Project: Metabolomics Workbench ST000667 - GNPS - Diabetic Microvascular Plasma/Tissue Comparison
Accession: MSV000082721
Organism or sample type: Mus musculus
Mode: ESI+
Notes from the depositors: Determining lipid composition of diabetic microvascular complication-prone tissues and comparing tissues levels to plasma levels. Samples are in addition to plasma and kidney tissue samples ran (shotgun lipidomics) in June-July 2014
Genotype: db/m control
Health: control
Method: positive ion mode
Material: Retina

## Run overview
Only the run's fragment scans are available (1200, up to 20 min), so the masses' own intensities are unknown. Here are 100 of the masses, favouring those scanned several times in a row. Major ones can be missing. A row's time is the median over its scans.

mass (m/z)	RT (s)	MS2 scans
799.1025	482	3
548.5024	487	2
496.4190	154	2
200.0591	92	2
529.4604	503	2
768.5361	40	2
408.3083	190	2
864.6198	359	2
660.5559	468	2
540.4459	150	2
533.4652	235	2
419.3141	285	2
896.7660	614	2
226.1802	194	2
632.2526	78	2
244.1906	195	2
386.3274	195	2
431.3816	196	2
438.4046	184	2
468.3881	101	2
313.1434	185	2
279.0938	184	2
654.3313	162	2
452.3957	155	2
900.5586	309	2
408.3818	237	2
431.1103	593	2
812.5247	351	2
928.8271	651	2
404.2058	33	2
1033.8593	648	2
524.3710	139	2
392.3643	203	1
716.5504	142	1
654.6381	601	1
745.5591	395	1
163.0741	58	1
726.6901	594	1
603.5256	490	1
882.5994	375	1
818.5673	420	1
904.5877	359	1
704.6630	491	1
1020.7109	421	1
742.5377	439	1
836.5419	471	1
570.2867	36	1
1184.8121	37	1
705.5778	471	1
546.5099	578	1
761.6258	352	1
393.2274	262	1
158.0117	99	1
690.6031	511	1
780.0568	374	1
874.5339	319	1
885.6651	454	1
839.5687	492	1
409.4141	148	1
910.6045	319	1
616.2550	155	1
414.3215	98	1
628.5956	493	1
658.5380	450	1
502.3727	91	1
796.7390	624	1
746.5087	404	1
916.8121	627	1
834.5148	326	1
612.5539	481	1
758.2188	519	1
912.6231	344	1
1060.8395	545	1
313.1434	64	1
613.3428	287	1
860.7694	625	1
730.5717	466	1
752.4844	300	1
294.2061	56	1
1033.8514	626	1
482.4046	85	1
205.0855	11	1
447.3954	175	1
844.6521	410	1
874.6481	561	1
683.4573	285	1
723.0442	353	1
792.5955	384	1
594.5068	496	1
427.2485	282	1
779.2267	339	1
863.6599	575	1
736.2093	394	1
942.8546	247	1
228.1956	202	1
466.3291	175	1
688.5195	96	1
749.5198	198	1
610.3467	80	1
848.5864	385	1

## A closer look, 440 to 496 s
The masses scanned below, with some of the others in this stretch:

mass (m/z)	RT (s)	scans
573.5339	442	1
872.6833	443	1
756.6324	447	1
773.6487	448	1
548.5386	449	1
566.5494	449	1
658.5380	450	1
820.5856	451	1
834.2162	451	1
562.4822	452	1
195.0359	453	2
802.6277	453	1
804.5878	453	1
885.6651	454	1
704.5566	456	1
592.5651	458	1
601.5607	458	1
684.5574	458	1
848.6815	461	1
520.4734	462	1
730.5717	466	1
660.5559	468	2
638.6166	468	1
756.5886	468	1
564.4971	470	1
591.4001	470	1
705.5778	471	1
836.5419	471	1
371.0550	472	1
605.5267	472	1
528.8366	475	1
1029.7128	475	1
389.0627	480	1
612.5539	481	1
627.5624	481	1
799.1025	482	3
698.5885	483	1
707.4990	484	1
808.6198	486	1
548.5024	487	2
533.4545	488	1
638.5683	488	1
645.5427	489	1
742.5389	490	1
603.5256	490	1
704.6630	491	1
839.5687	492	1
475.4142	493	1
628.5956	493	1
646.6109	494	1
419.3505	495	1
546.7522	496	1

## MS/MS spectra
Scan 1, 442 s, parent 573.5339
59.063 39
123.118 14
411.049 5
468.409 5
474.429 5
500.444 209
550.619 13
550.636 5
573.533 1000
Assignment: Formula candidates: C37H69N2O2+, score 0.51. If right, neutral C37H68N2O2, [M+H]+. Assuming C37H69N2O2+: peaks explained: 500.444 C33H58NO2+, 123.118 C9H15+.

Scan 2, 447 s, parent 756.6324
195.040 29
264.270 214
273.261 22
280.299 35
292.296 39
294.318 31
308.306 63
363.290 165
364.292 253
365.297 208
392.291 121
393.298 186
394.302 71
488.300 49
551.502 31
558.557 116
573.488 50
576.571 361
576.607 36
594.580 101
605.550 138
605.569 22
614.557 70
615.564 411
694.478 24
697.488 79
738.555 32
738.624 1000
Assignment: [M+H]+ of HexCer 38:1;O2, C44H85NO8.
Peak formulas, by exact mass: m/z 264.270 C18H34N+; m/z 363.290 C23H39O3+; m/z 392.291 C24H40O4+•; m/z 576.571 C38H74NO2+; m/z 594.580 C38H76NO3+; m/z 605.550 C39H73O4+; m/z 738.624 C44H84NO7+ (loss of H2O)

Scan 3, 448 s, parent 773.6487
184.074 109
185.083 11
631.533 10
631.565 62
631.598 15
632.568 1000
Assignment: Likely the lipid SM 39:1;O2 (C44H89N2O6P, [M+H]+). A better scan would help confirm this.
Peak formulas, by exact mass: m/z 184.074 C5H15NO4P+

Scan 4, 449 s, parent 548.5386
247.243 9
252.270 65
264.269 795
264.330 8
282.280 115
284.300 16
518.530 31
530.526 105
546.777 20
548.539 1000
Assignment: Ion formula C36H70NO2+; adduct and structure open. Likely class: Sphingolipids.
Peak formulas, by exact mass: m/z 252.270 C17H34N+; m/z 264.269 C18H34N+; m/z 282.280 C18H36NO+; m/z 548.539 precursor

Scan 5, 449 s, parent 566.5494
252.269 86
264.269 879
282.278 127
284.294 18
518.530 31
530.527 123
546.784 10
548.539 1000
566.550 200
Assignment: Fragments are those of a ceramide. Mass fits Cer 18:1;O2/18:0, C36H71NO3, as [M+H]+.
Peak formulas, by exact mass: m/z 252.269 C17H34N+; m/z 264.269 C18H34N+; m/z 282.278 C18H36NO+; m/z 548.539 C36H70NO2+ (loss of H2O); m/z 566.550 precursor

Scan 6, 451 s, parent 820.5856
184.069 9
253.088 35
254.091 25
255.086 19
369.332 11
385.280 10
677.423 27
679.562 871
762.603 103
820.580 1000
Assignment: [M+H]+ of PE 42:6, C47H82NO8P (rule-based lipid annotation).

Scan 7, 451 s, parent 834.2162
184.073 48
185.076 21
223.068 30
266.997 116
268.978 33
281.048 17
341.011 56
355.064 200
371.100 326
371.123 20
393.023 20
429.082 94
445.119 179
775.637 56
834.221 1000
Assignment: Likely siloxane background ion.

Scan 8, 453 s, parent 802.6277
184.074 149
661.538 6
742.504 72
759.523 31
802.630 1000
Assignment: Ion C45H89NO8P+, likely [M+H]+ of C45H88NO8P; structure open. Likely class: Glycerophospholipids.
Peak formulas, by exact mass: m/z 184.074 C5H15NO4P+; m/z 802.630 precursor

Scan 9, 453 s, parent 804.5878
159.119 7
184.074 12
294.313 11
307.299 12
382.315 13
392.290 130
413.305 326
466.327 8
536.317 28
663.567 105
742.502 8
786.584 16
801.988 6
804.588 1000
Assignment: Ion formula C47H83NO7P+; adduct and structure open. Likely class: Glycerophospholipids.
Peak formulas, by exact mass: m/z 536.317 C29H47NO6P+; m/z 786.584 C47H81NO6P+ (loss of H2O); m/z 804.588 precursor

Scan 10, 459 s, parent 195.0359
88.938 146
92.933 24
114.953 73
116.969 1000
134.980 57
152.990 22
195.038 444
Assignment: Likely inorganic or metal-containing ion.

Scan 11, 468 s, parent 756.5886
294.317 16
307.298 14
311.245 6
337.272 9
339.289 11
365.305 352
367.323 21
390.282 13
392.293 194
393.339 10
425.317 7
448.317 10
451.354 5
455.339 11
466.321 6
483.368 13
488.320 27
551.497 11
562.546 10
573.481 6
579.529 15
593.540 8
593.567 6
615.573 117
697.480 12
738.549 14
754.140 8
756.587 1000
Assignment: [M+H]+ of PE O-38:3, C43H82NO7P.
Peak formulas, by exact mass: m/z 294.317 C20H40N+; m/z 307.298 C21H39O+; m/z 365.305 C23H41O3+; m/z 615.573 C41H75O3+; m/z 756.587 precursor

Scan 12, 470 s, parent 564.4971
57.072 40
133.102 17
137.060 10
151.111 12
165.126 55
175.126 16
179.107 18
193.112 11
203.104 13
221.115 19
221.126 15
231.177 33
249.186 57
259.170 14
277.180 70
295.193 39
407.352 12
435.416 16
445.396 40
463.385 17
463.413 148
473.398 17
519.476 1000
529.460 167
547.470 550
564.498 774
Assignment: Tentative composition C35H66NO4+.
Peak formulas, by exact mass: m/z 249.186 C16H25O2+; m/z 277.180 C17H25O3+; m/z 463.413 C30H55O3+; m/z 519.476 C34H63O3+ (loss of CH3NO); m/z 529.460 C35H61O3+ (loss of H2O + NH3); m/z 547.470 C35H63O4+ (loss of NH3); m/z 564.498 precursor

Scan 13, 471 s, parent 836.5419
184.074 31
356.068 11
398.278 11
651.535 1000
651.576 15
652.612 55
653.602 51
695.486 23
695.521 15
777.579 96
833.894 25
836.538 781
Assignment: Lipid: PS 40:6 (C46H78NO10P, [M+H]+).

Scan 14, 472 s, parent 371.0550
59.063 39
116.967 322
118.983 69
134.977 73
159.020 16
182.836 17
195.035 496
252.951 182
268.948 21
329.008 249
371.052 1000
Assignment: Likely metal adduct ion.

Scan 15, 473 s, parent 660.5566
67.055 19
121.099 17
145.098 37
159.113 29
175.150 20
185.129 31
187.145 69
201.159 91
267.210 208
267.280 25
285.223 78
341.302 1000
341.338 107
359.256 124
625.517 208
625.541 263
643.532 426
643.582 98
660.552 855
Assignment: Level 4: C41H74NO5+.
Peak formulas, by exact mass: m/z 267.210 C20H27+; m/z 285.223 C20H29O+; m/z 625.517 C41H69O4+ (loss of H2O + NH3); m/z 625.541 C41H71NO3+•; m/z 643.532 C41H71O5+ (loss of NH3); m/z 660.552 precursor

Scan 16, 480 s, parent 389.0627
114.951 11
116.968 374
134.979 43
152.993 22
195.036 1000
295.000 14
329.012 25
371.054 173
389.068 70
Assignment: The ion at 195.036 would be the monomer if this is a proton-bound dimer. Neutral losses: H2O to 371.054.

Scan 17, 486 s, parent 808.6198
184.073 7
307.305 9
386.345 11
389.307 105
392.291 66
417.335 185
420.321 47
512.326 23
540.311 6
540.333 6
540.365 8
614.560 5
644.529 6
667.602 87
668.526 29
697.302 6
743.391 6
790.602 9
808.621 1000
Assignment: Ion C47H87NO7P+, likely [M+H]+ of C47H86NO7P; structure open. Likely class: Glycerophospholipids.
Peak formulas, by exact mass: m/z 389.307 C25H41O3+; m/z 392.291 C20H43NO4P+; m/z 417.335 C27H45O3+; m/z 512.326 C28H49O6P+•; m/z 667.602 C45H79O3+; m/z 808.621 precursor

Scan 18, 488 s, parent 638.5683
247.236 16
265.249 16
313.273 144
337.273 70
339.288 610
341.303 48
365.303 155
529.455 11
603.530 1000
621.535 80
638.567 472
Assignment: Lipid: DG 18:1_18:1 (C39H72O5, [M+NH4]+).
Peak formulas, by exact mass: m/z 313.273 C19H37O3+; m/z 337.273 C21H37O3+; m/z 339.288 C21H39O3+; m/z 638.567 precursor

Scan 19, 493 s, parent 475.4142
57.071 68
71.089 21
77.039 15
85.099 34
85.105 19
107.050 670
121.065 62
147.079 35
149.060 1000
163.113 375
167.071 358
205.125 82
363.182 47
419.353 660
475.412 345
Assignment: Ion formula C31H55O3+; adduct and structure open. Likely class: Fatty Acyls.
Peak formulas, by exact mass: m/z 107.050 C7H7O+; m/z 121.065 C8H9O+; m/z 149.060 C9H9O2+; m/z 163.113 C11H15O+; m/z 167.071 C9H11O3+; m/z 419.353 C27H47O3+ (loss of C4H8); m/z 475.412 precursor

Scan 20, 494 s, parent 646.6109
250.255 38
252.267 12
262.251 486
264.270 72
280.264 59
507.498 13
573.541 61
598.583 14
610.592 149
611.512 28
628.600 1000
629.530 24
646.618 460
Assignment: Ion C42H80NO3+, likely [M+H]+ of C42H79NO3; structure open. Likely class: Sphingolipids.
Peak formulas, by exact mass: m/z 264.270 C18H34N+; m/z 280.264 C18H34NO+; m/z 610.592 C42H76NO+ (loss of 2 H2O); m/z 628.600 C42H78NO2+ (loss of H2O); m/z 646.618 precursor

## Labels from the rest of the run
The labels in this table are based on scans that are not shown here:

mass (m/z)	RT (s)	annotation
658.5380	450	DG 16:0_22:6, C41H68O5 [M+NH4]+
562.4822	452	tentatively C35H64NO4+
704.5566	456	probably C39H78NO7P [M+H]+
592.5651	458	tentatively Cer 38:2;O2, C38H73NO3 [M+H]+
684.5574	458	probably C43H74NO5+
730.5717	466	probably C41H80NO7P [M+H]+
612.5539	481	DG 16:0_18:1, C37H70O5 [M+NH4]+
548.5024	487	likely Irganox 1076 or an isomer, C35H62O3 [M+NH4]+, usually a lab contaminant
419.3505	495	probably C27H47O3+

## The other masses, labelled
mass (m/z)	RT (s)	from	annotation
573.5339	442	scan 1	unlabelled
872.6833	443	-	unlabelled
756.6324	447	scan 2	HexCer 38:1;O2, C44H85NO8 [M+H]+
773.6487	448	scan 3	likely SM 39:1;O2, C44H89N2O6P [M+H]+
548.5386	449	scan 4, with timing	probably [M+H-H2O]+ of the molecule that gives 566.5494 (Cer 18:1;O2/18:0)
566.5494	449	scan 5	Cer 18:1;O2/18:0, C36H71NO3 [M+H]+
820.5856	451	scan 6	PE 42:6, C47H82NO8P [M+H]+
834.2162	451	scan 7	probably a siloxane background ion
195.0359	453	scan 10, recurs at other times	probably an inorganic or metal-containing ion (perhaps background, or a peak's tail)
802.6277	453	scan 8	probably C45H88NO8P [M+H]+
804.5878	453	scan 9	C47H83NO7P+
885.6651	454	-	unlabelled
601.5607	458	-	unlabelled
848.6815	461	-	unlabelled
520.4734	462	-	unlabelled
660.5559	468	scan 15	C41H74NO5+
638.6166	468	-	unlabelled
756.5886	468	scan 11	PE O-38:3, C43H82NO7P [M+H]+
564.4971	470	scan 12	tentatively C35H66NO4+
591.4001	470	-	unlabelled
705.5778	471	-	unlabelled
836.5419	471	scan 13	PS 40:6, C46H78NO10P [M+H]+
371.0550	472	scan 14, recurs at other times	probably a metal adduct ion (perhaps background, or a peak's tail)
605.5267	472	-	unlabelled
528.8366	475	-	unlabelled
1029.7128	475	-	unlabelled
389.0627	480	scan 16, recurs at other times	unlabelled (perhaps background, or a peak's tail)
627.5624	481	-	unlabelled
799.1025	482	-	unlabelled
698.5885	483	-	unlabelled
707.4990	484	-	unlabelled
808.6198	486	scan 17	probably C47H86NO7P [M+H]+
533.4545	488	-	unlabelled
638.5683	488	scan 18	DG 18:1_18:1, C39H72O5 [M+NH4]+
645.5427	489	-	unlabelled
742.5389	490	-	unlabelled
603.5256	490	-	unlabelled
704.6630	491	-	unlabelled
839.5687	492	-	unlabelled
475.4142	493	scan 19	C31H55O3+
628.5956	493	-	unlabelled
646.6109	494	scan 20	probably C42H79NO3 [M+H]+
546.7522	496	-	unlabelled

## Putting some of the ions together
- At 449 s, 2 masses probably come from one molecule, Cer 18:1;O2/18:0 (C36H71NO3): 566.5494 [M+H]+ and 548.5386 [M+H-H2O]+.